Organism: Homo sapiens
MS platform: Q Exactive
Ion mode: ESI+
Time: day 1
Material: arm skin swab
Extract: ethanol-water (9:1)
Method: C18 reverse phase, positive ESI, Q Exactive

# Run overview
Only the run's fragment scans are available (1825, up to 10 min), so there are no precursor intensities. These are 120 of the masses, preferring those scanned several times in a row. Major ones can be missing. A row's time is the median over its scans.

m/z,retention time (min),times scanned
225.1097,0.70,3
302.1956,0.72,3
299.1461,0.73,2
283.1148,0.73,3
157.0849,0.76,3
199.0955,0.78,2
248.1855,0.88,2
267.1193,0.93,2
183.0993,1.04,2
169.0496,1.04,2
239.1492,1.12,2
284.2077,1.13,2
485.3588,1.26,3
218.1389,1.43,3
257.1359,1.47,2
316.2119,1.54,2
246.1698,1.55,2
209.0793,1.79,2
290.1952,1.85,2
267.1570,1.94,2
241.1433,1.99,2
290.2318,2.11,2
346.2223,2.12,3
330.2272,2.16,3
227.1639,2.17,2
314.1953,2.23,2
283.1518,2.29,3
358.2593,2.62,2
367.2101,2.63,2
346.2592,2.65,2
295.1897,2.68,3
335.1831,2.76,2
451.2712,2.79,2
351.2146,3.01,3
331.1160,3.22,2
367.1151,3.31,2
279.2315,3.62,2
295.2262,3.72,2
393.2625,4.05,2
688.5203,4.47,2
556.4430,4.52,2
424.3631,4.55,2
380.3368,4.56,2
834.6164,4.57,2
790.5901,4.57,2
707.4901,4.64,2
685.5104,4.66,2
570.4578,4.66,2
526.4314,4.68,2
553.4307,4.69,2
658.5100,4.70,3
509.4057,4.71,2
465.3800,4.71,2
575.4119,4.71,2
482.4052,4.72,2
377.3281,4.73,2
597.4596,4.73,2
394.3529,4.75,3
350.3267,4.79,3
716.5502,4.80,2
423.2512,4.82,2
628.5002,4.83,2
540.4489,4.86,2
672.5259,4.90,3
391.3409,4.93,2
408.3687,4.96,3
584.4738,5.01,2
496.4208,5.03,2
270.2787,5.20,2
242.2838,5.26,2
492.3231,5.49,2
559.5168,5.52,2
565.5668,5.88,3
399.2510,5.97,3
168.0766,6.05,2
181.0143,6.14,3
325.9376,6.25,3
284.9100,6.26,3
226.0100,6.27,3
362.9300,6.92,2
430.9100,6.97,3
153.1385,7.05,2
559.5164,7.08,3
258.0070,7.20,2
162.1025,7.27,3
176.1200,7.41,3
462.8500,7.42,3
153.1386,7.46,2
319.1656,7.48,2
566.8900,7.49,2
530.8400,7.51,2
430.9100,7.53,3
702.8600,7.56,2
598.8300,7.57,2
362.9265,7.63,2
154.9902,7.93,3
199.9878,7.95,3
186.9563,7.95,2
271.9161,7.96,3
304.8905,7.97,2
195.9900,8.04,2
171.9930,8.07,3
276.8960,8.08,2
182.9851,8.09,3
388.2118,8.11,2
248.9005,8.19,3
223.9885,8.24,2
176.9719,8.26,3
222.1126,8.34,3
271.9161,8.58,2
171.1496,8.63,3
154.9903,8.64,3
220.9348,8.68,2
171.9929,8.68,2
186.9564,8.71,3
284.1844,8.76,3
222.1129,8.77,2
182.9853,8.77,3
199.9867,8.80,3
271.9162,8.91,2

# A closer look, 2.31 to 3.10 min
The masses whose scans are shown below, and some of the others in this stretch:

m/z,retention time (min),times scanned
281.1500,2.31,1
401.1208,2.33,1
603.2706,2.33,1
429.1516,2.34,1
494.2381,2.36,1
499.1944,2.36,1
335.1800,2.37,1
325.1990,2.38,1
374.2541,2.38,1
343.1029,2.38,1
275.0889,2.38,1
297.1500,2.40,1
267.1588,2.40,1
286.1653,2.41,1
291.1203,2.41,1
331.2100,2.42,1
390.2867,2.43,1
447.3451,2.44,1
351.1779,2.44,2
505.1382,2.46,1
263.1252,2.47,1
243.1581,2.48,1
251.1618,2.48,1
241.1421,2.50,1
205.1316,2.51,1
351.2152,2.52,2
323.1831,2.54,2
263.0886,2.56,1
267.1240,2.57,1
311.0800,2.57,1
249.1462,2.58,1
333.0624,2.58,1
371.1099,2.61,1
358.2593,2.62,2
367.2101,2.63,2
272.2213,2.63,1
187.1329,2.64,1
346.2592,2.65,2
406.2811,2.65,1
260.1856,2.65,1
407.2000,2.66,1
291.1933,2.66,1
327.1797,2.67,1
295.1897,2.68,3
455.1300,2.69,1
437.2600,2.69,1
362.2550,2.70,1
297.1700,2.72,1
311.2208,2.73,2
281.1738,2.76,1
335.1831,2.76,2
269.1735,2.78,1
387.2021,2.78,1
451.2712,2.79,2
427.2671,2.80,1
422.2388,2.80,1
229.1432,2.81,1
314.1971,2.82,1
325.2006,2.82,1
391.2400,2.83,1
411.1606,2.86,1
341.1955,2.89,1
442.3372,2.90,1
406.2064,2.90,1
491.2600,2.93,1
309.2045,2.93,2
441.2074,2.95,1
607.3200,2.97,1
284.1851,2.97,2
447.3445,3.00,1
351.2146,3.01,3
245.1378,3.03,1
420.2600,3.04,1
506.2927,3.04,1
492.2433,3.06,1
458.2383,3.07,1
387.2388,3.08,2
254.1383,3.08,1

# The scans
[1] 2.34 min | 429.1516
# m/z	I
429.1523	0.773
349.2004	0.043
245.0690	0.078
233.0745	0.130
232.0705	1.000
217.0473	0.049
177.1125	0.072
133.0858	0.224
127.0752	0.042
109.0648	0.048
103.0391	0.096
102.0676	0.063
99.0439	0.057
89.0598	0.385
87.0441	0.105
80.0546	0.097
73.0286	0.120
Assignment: C21H26NaO8+; most likely C21H26O8 as [M+Na]+. No structure assigned. Confidence 0.85.
Fragment ions:
  73.0286 C3H5O2+
  87.0441 C4H7O2+
  89.0598 C4H9O2+
  99.0439 C5H7O2+
  103.0391 C4H7O3+
  109.0648 C7H9O+
  127.0752 C7H11O2+
  133.0858 C6H13O3+
  177.1125 C8H17O4+
  217.0473 C10H10NaO4+
  232.0705 C11H13NaO4+•
  429.1523 C21H26NaO8+ (precursor)
Chance of each structure for C21H26O8 [M+Na]+:
  COc1cc(C(O)C(CO)Oc2c(OC)cc(C=CCO)cc2OC)ccc1O: 0.47
  not listed: 0.53

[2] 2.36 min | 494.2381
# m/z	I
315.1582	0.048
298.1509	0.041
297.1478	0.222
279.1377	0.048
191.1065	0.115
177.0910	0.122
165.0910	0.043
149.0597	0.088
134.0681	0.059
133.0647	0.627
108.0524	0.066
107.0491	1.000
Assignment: [M+NH4]+, C25H32O9, O=C(CCc1ccc(O)cc1)CC(CCc1ccc(O)cc1)OC1OC(CO)C(O)C(O)C1O, 1,7-bis(4-hydroxyphenyl)-5-[(2R,3R,4S,5S,6R)-3,4,5-trihydroxy-6-(hydroxymethyl)oxan-2-yl]oxyheptan-3-one [level 2] Isomers are not excluded. Class: Diarylheptanoids.
Fragment ions:
  107.0491 C7H7O+
  133.0647 C9H9O+
  149.0597 C9H9O2+
  165.0910 C10H13O2+
  177.0910 C11H13O2+
  191.1065 C12H15O2+
  297.1478 C19H21O3+
  315.1582 C19H23O4+

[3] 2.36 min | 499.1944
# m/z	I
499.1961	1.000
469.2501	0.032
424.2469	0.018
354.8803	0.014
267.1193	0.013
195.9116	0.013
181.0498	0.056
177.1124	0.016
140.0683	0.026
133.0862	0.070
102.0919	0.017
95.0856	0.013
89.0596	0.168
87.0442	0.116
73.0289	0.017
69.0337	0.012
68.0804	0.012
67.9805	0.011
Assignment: Appears at about the same time as scan 2, and together they fit one molecule, C25H32O9, as [M+NH4]+ there and [M+Na]+ here. The ion is then C25H32NaO9+.
Fragment ions:
  69.0337 C4H5O+
  73.0289 C3H5O2+
  87.0442 C4H7O2+
  89.0596 C4H9O2+
  95.0856 C7H11+
  133.0862 C6H13O3+
  177.1124 C8H17O4+
  181.0498 C9H9O4+
  267.1193 C12H20NaO5+
  499.1961 C25H32NaO9+ (precursor)

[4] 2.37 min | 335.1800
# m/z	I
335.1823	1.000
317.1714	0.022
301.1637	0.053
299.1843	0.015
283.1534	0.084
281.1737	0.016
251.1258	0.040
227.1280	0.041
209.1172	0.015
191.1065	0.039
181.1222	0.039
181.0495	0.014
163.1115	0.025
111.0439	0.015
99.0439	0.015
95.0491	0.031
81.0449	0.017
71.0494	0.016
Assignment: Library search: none. No formula scored well. By mass alone: 81.0449 C4H5N2+, 71.0494 C4H7O+.

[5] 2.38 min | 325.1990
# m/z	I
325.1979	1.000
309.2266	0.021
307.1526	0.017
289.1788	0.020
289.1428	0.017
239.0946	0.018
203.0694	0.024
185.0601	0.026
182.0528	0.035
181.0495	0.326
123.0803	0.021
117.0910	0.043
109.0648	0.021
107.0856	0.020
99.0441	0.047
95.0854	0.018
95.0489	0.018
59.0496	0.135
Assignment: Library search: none. Tentative formulas, best first: C18H29O5+, score 0.67. Under C18H29O5+: peaks explained: 289.1788 C18H25O3+, 181.0495 C9H9O4+, 123.0803 C8H11O+, 117.0910 C6H13O2+, 109.0648 C7H9O+, 107.0856 C8H11+, 99.0441 C5H7O2+, 95.0854 C7H11+, 95.0489 C6H7O+, 59.0496 C3H7O+.

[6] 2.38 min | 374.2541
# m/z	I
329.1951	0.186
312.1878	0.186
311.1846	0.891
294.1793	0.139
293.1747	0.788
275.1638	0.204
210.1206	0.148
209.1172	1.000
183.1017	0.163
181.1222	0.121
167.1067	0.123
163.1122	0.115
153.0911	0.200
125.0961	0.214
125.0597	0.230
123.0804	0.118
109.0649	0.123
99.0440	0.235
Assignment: C19H36NO6+; most likely C19H32O6 as [M+NH4]+. No structure assigned. Confidence 0.85.
Fragment ions:
  99.0440 C5H7O2+
  109.0649 C7H9O+
  123.0804 C8H11O+
  125.0597 C7H9O2+
  125.0961 C8H13O+
  153.0911 C9H13O2+
  163.1122 C11H15O+
  167.1067 C10H15O2+
  181.1222 C11H17O2+
  183.1017 C10H15O3+
  275.1638 C17H23O3+
  293.1747 C17H25O4+
  311.1846 C17H27O5+
  329.1951 C17H29O6+ (loss of C2H7N)

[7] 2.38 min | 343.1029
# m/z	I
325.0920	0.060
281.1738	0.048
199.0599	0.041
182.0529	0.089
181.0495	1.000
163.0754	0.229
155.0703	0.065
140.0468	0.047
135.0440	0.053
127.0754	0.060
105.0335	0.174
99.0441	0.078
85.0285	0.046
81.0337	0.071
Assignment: Tentatively COc1cc(C(=O)OCC2OC(O)C(O)C(O)C2O)cc(OC)c1O or a related isomer (C15H20O10, [M+H-H2O]+). Confidence 0.52. Class: Tannins.
Fragment ions:
  81.0337 C5H5O+
  85.0285 C4H5O2+
  99.0441 C5H7O2+
  105.0335 C7H5O+
  127.0754 C7H11O2+
  135.0440 C8H7O2+
  155.0703 C8H11O3+
  163.0754 C10H11O2+
  181.0495 C9H9O4+
  199.0599 C9H11O5+
  325.0920 C15H17O8+ (loss of H2O)

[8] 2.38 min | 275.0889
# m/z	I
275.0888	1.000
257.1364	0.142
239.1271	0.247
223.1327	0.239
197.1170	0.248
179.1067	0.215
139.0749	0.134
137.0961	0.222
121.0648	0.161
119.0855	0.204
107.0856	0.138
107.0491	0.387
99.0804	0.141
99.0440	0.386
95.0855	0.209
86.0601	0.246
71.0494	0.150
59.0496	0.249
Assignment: Best ion formula, uncertain: C13H16NaO5+. Confidence 0.59.
Fragment ions:
  59.0496 C3H7O+
  71.0494 C4H7O+
  95.0855 C7H11+
  99.0440 C5H7O2+
  99.0804 C6H11O+
  107.0491 C7H7O+
  107.0856 C8H11+
  119.0855 C9H11+
  121.0648 C8H9O+
  137.0961 C9H13O+
  139.0749 C8H11O2+
  179.1067 C11H15O2+ (loss of C2HNaO3)
  275.0888 C13H16NaO5+ (precursor)
Chance of each structure for C13H16O5 [M+Na]+:
  CCOC(=O)C1CC(=O)C(=C(O)C2CC2)C(=O)C1: 0.10
  dimethyl 2-[(4-methoxyphenyl)methyl]propanedioate, COC(=O)C(Cc1ccc(OC)cc1)C(=O)OC: 0.05
  4-methoxy-3-[(4-methoxyphenyl)methyl]-4-oxobutanoic acid, COC(=O)C(CC(=O)O)Cc1ccc(OC)cc1: 0.03
  not listed: 0.82

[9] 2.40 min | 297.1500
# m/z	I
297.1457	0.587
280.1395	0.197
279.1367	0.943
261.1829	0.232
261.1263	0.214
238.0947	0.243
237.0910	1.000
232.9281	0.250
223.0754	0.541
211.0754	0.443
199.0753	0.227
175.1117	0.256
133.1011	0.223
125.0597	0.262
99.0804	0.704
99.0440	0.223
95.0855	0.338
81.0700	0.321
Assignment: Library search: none. No formula scored well. By mass alone: 133.1011 C10H13+, 125.0597 C7H9O2+, 95.0855 C7H11+, 81.0700 C6H9+.

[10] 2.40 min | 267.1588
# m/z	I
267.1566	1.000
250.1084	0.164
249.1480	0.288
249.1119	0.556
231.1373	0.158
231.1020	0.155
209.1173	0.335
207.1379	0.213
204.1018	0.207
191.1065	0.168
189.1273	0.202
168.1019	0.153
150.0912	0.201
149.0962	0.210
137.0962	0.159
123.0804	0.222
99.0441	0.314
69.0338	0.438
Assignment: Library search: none. No formula scored well. Losses from the precursor: H2O to 249.1480, 2 H2O to 231.1373, C2H4O2 to 207.1379. By mass alone: 149.0962 C10H13O+, 137.0962 C9H13O+, 69.0338 C4H5O+.

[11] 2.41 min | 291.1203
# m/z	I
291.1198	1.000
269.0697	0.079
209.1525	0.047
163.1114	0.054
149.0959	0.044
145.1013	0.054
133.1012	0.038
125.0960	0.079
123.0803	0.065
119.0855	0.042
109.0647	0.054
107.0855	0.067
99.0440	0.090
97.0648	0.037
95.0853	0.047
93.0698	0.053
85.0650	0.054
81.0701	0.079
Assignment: C14H20NaO5+; most likely C14H20O5 as [M+Na]+. No structure assigned. Confidence 0.80.
Fragment ions:
  81.0701 C6H9+
  85.0650 C5H9O+
  93.0698 C7H9+
  95.0853 C7H11+
  97.0648 C6H9O+
  99.0440 C5H7O2+
  107.0855 C8H11+
  109.0647 C7H9O+
  119.0855 C9H11+
  123.0803 C8H11O+
  125.0960 C8H13O+
  133.1012 C10H13+
  145.1013 C11H13+
  149.0959 C10H13O+
  163.1114 C11H15O+
  291.1198 C14H20NaO5+ (precursor)

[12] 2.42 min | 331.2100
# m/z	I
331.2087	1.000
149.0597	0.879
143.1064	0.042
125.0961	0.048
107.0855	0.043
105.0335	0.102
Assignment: Best ion formula, uncertain: C15H32NaO6+. Another ion of the same compound would help confirm this.

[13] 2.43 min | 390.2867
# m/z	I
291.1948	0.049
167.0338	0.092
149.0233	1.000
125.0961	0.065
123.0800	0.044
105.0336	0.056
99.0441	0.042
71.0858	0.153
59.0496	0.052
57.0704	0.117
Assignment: Best ion formula, uncertain: C20H40NO6+. This scan alone may not settle the call. Confidence 0.83.
Fragment ions:
  57.0704 C4H9+
  59.0496 C3H7O+
  71.0858 C5H11+
  99.0441 C5H7O2+
  105.0336 C7H5O+
  123.0800 C8H11O+
  125.0961 C8H13O+
  149.0233 C8H5O3+
  167.0338 C8H7O4+
  291.1948 C18H27O3+

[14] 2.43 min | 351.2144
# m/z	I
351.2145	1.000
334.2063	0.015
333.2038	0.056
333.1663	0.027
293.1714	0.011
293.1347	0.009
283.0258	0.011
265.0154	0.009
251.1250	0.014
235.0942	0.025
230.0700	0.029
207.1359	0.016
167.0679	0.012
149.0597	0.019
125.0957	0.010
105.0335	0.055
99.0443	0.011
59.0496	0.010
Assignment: C18H32NaO5+; most likely C18H32O5 as [M+Na]+. No structure assigned. Confidence 0.74.
Fragment ions:
  59.0496 C3H7O+
  99.0443 C5H7O2+
  105.0335 C7H5O+
  125.0957 C8H13O+
  149.0597 C9H9O2+
  167.0679 C7H12NaO3+
  207.1359 C11H20NaO2+
  235.0942 C11H16NaO4+
  251.1250 C12H20NaO4+
  293.1347 C14H22NaO5+ (loss of C4H10)
  293.1714 C15H26NaO4+ (loss of C3H6O)
  333.2038 C18H30NaO4+ (loss of H2O)
  351.2145 C18H32NaO5+ (precursor)

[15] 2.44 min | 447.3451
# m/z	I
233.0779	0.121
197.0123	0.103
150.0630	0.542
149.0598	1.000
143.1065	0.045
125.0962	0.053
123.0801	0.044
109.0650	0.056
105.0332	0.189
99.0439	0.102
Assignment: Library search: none. No formula scored well. By mass alone: 125.0962 C8H13O+, 109.0650 C7H9O+.

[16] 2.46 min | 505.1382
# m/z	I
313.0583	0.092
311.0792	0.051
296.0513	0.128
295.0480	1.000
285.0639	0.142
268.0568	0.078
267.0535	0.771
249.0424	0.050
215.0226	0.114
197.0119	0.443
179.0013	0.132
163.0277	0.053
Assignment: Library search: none. Tentative formulas, best first: C22H25N4O8S+, score 0.18.

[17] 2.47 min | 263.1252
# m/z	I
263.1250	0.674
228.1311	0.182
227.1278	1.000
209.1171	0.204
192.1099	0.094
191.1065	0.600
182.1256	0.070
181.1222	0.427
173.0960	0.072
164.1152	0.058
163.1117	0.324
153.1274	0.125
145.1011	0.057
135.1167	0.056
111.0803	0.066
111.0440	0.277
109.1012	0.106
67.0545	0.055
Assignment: C13H20NaO4+; most likely C13H20O4 as [M+Na]+. No structure assigned. This scan alone may not settle the call. Confidence 0.73.
Fragment ions:
  67.0545 C5H7+
  109.1012 C8H13+
  111.0440 C6H7O2+
  111.0803 C7H11O+
  135.1167 C10H15+
  145.1011 C11H13+
  153.1274 C10H17O+
  163.1117 C11H15O+
  173.0960 C12H13O+
  181.1222 C11H17O2+ (loss of C2H3NaO2)
  191.1065 C12H15O2+
  209.1171 C12H17O3+ (loss of CH3NaO)
  227.1278 C12H19O4+ (loss of CHNa)
  263.1250 C13H20NaO4+ (precursor)

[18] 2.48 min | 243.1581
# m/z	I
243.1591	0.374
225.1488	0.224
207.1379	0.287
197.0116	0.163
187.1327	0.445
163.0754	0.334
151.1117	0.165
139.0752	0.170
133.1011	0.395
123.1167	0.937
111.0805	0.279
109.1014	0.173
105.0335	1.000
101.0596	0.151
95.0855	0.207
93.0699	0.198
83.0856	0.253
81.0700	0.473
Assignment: Best ion formula, uncertain: C13H23O4+. Confidence 0.73.
Fragment ions:
  81.0700 C6H9+
  83.0856 C6H11+
  93.0699 C7H9+
  95.0855 C7H11+
  101.0596 C5H9O2+
  105.0335 C7H5O+
  109.1014 C8H13+
  111.0805 C7H11O+
  123.1167 C9H15+
  133.1011 C10H13+
  139.0752 C8H11O2+
  151.1117 C10H15O+ (loss of C3H8O3)
  163.0754 C10H11O2+
  187.1327 C10H19O3+ (loss of C3H4O)
  207.1379 C13H19O2+ (loss of 2 H2O)
  225.1488 C13H21O3+ (loss of H2O)
  243.1591 C13H23O4+ (precursor)

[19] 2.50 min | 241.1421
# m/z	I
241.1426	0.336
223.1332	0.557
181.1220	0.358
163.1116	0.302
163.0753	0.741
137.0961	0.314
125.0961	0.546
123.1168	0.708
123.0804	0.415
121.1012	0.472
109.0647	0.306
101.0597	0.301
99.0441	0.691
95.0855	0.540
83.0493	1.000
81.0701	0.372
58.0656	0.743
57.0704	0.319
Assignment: C13H21O4+; most likely C13H20O4 as [M+H]+. No structure assigned. Confidence 0.86.
Fragment ions:
  57.0704 C4H9+
  81.0701 C6H9+
  83.0493 C5H7O+
  95.0855 C7H11+
  99.0441 C5H7O2+
  101.0597 C5H9O2+
  109.0647 C7H9O+
  121.1012 C9H13+
  123.0804 C8H11O+
  123.1168 C9H15+
  125.0961 C8H13O+
  137.0961 C9H13O+
  163.0753 C10H11O2+
  163.1116 C11H15O+ (loss of C2H6O3)
  181.1220 C11H17O2+ (loss of C2H4O2)
  223.1332 C13H19O3+ (loss of H2O)
  241.1426 C13H21O4+ (precursor)

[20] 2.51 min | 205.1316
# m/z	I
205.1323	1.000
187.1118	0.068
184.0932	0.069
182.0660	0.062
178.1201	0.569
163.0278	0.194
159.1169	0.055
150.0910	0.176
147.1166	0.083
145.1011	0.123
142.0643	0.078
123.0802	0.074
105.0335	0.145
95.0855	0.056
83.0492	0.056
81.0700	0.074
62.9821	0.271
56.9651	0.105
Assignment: Ion formula C10H18N2NaO+; adduct and structure open. This scan alone may not settle the call.

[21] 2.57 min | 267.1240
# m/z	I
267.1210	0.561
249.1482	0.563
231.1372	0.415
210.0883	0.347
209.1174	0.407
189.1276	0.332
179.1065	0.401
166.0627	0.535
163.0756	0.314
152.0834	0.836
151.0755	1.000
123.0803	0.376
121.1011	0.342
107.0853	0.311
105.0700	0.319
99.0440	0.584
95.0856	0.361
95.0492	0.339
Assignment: Ion formula C14H19O5+; adduct and structure open. This scan alone may not settle the call. Confidence 0.91.
Fragment ions:
  95.0492 C6H7O+
  95.0856 C7H11+
  99.0440 C5H7O2+
  105.0700 C8H9+
  107.0853 C8H11+
  121.1011 C9H13+
  123.0803 C8H11O+
  151.0755 C9H11O2+
  152.0834 C9H12O2+•
  163.0756 C10H11O2+
  166.0627 C9H10O3+•
  179.1065 C11H15O2+ (loss of C3H4O3)
  189.1276 C13H17O+ (loss of CH2O4)
  209.1174 C12H17O3+ (loss of C2H2O2)
  210.0883 C11H14O4+•
  267.1210 C14H19O5+ (precursor)

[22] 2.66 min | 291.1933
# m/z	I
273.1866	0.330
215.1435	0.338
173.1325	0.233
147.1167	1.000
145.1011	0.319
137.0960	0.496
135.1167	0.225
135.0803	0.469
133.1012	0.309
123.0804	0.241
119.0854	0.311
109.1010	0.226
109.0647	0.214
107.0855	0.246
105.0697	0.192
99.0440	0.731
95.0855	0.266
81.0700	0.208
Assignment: C18H27O3+; most likely C18H26O3 as [M+H]+. No structure assigned. Confidence 0.80.
Fragment ions:
  81.0700 C6H9+
  95.0855 C7H11+
  99.0440 C5H7O2+
  105.0697 C8H9+
  107.0855 C8H11+
  109.0647 C7H9O+
  109.1010 C8H13+
  119.0854 C9H11+
  123.0804 C8H11O+
  133.1012 C10H13+
  135.0803 C9H11O+
  135.1167 C10H15+
  137.0960 C9H13O+
  145.1011 C11H13+
  147.1167 C11H15+
  173.1325 C13H17+
  215.1435 C15H19O+ (loss of C3H8O2)

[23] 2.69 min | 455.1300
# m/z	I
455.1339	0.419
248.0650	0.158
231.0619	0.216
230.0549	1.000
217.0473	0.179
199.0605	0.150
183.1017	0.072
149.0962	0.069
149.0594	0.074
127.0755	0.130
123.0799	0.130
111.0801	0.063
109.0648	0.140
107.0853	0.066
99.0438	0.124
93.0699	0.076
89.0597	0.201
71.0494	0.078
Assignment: C22H24NaO9+; most likely C22H24O9 as [M+Na]+. No structure assigned. Confidence 0.83.
Fragment ions:
  71.0494 C4H7O+
  89.0597 C4H9O2+
  93.0699 C7H9+
  99.0438 C5H7O2+
  107.0853 C8H11+
  109.0648 C7H9O+
  111.0801 C7H11O+
  123.0799 C8H11O+
  127.0755 C7H11O2+
  149.0594 C9H9O2+
  149.0962 C10H13O+
  183.1017 C10H15O3+
  199.0605 C9H11O5+
  217.0473 C10H10NaO4+
  230.0549 C11H11NaO4+•
  231.0619 C11H12NaO4+
  248.0650 C11H13NaO5+•
  455.1339 C22H24NaO9+ (precursor)
Chance of each structure for C22H24O9 [M+Na]+:
  COC(=O)C=Cc1ccc(OC(CO)C(=O)c2cc(OC)c(O)c(OC)c2)c(OC)c1 (in silico): 0.05
  COc1cc(C(=O)C(CO)Oc2c(OC)cc(C=CC=O)cc2OC)cc(OC)c1O (in silico): 0.05
  not listed: 0.90

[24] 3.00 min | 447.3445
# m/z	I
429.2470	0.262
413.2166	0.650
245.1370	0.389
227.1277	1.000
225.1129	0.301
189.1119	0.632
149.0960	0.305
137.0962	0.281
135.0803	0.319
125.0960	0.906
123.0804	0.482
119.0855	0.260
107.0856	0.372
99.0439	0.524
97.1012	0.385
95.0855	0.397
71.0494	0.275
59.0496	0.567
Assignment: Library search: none. No formula scored well. By mass alone: 137.0962 C9H13O+, 119.0855 C9H11+, 107.0856 C8H11+, 97.1012 C7H13+, 95.0855 C7H11+, 71.0494 C4H7O+, 59.0496 C3H7O+.

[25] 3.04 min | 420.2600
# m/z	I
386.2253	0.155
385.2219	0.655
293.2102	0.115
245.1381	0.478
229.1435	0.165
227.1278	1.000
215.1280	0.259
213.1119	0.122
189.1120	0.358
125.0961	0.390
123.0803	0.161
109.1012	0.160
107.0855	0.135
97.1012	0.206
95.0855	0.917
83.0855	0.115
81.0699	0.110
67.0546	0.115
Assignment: Best ion formula, uncertain: C20H38NO8+.
Fragment ions:
  67.0546 C5H7+
  81.0699 C6H9+
  83.0855 C6H11+
  95.0855 C7H11+
  97.1012 C7H13+
  107.0855 C8H11+
  109.1012 C8H13+
  123.0803 C8H11O+
  125.0961 C8H13O+
  189.1120 C9H17O4+
  213.1119 C11H17O4+
  215.1280 C11H19O4+
  227.1278 C12H19O4+
  229.1435 C12H21O4+
  245.1381 C12H21O5+
  293.2102 C18H29O3+
  385.2219 C20H33O7+ (loss of H2O + NH3)

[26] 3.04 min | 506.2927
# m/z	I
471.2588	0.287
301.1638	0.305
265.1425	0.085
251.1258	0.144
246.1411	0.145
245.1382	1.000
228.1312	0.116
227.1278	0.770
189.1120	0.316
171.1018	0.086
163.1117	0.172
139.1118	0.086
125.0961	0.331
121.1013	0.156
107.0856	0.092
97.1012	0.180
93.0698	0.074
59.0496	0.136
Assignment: Best ion formula, uncertain: C24H44NO10+. This scan alone may not settle the call. Confidence 0.64.
Fragment ions:
  59.0496 C3H7O+
  93.0698 C7H9+
  97.1012 C7H13+
  107.0856 C8H11+
  121.1013 C9H13+
  125.0961 C8H13O+
  139.1118 C9H15O+
  163.1117 C11H15O+
  171.1018 C9H15O3+
  189.1120 C9H17O4+
  227.1278 C12H19O4+
  245.1382 C12H21O5+
  265.1425 C15H21O4+
  301.1638 C15H25O6+
  471.2588 C24H39O9+ (loss of H2O + NH3)

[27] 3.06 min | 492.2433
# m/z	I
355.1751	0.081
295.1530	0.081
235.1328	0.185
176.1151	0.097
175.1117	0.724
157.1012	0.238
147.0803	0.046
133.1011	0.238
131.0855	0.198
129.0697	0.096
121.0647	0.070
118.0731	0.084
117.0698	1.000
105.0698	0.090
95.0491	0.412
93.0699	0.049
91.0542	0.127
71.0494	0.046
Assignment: C22H38NO11+; most likely C22H34O11 as [M+NH4]+. No structure assigned. Confidence 0.89.
Fragment ions:
  71.0494 C4H7O+
  91.0542 C7H7+
  93.0699 C7H9+
  95.0491 C6H7O+
  105.0698 C8H9+
  117.0698 C9H9+
  121.0647 C8H9O+
  129.0697 C10H9+
  131.0855 C10H11+
  133.1011 C10H13+
  147.0803 C10H11O+
  157.1012 C12H13+
  175.1117 C12H15O+
  235.1328 C14H19O3+
  295.1530 C16H23O5+
  355.1751 C18H27O7+

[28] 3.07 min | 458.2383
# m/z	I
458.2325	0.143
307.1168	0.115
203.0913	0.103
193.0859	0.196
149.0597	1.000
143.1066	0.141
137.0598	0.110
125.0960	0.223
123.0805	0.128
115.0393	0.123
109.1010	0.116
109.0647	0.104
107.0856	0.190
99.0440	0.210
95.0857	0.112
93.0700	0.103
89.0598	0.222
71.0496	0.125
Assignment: C22H36NO9+; most likely C22H32O9 as [M+NH4]+. No structure assigned. Confidence 0.88.
Fragment ions:
  71.0496 C4H7O+
  89.0598 C4H9O2+
  93.0700 C7H9+
  95.0857 C7H11+
  99.0440 C5H7O2+
  107.0856 C8H11+
  109.0647 C7H9O+
  109.1010 C8H13+
  115.0393 C5H7O3+
  123.0805 C8H11O+
  125.0960 C8H13O+
  137.0598 C8H9O2+
  143.1066 C8H15O2+
  149.0597 C9H9O2+
  193.0859 C11H13O3+
  203.0913 C9H15O5+

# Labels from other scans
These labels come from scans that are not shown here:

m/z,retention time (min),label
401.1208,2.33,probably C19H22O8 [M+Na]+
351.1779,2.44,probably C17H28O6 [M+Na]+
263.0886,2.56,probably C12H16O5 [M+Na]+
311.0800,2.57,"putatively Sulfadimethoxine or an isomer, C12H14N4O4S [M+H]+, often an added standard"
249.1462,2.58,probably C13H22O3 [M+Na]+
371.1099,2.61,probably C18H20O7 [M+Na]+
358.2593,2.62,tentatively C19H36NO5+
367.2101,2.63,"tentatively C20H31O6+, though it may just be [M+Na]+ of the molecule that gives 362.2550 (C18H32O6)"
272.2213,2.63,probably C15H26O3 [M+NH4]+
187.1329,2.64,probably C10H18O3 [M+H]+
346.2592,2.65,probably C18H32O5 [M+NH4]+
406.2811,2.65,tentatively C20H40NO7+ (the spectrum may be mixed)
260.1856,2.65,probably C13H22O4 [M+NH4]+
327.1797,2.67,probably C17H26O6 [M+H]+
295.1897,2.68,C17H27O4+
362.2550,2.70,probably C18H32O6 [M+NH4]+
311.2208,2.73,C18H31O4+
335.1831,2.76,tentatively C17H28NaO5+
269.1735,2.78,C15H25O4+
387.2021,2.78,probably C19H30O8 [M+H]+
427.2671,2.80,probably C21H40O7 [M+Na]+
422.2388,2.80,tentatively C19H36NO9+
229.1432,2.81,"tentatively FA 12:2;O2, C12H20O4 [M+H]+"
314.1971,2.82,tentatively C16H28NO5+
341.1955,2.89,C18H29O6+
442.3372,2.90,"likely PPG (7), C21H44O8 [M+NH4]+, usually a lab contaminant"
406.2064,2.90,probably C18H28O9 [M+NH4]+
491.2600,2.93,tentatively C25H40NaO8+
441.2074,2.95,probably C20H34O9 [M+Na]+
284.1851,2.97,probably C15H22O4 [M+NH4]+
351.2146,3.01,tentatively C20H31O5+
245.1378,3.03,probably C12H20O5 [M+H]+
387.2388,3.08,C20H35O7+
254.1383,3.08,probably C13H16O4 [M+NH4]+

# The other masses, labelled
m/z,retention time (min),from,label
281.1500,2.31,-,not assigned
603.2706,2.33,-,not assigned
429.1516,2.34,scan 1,probably C21H26O8 [M+Na]+
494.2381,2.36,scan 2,"putatively 1,7-bis(4-hydroxyphenyl)-5-[(2R,3R,4S,5S,6R)-3,4,5-trihydroxy-6-(hydroxymethyl)oxan-2-yl]oxyheptan-3-one or an isomer, C25H32O9 [M+NH4]+"
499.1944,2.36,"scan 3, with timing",probably [M+Na]+ of the molecule that gives 494.2381 (C25H32O9)
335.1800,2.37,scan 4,not assigned
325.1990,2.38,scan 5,not assigned
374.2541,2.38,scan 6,probably C19H32O6 [M+NH4]+
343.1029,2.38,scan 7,"tentatively COc1cc(C(=O)OCC2OC(O)C(O)C(O)C2O)cc(OC)c1O or an isomer, C15H20O10 [M+H-H2O]+"
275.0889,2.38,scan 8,tentatively C13H16NaO5+
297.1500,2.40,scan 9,not assigned
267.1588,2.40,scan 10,not assigned
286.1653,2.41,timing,probably [M+NH4]+ of the molecule that gives 291.1203 (C14H20O5)
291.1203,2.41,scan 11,probably C14H20O5 [M+Na]+
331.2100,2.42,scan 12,tentatively C15H32NaO6+
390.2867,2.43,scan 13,tentatively C20H40NO6+
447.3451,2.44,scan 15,not assigned
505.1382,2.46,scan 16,not assigned
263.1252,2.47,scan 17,probably C13H20O4 [M+Na]+
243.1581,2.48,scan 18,tentatively C13H23O4+
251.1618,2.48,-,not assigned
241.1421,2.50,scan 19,probably C13H20O4 [M+H]+
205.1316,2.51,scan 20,probably C10H18N2NaO+
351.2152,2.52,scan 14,probably C18H32O5 [M+Na]+
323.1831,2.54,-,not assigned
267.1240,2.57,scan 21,probably C14H19O5+
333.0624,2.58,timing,"probably [M+Na]+ of the molecule that gives 311.0800 (putatively Sulfadimethoxine or an isomer), often an added standard"
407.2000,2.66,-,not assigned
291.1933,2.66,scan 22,probably C18H26O3 [M+H]+
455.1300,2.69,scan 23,probably C22H24O9 [M+Na]+
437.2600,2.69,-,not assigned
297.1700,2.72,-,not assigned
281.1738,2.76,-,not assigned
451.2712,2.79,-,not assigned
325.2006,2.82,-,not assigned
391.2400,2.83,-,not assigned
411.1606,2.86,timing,probably [M+Na]+ of the molecule that gives 406.2064 (C18H28O9)
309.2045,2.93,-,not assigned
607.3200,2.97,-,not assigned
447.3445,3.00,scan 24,not assigned
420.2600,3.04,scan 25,tentatively C20H38NO8+
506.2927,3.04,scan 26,tentatively C24H44NO10+
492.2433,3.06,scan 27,probably C22H34O11 [M+NH4]+
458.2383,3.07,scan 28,probably C22H32O9 [M+NH4]+

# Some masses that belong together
- At 2.36 min, 2 masses probably come from one molecule, putatively 1,7-bis(4-hydroxyphenyl)-5-[(2R,3R,4S,5S,6R)-3,4,5-trihydroxy-6-(hydroxymethyl)oxan-2-yl]oxyheptan-3-one or an isomer (C25H32O9): 494.2381 [M+NH4]+ and 499.1944 [M+Na]+.
- At 2.41 min, 2 masses probably come from one molecule, C14H20O5: 291.1203 [M+Na]+ and 286.1653 [M+NH4]+.
- At 2.57 min, 2 masses probably come from one molecule, putatively Sulfadimethoxine or an isomer (C12H14N4O4S), often an added standard: 311.0800 [M+H]+ and 333.0624 [M+Na]+.
- At 2.90 min, 2 masses probably come from one molecule, C18H28O9: 406.2064 [M+NH4]+ and 411.1606 [M+Na]+.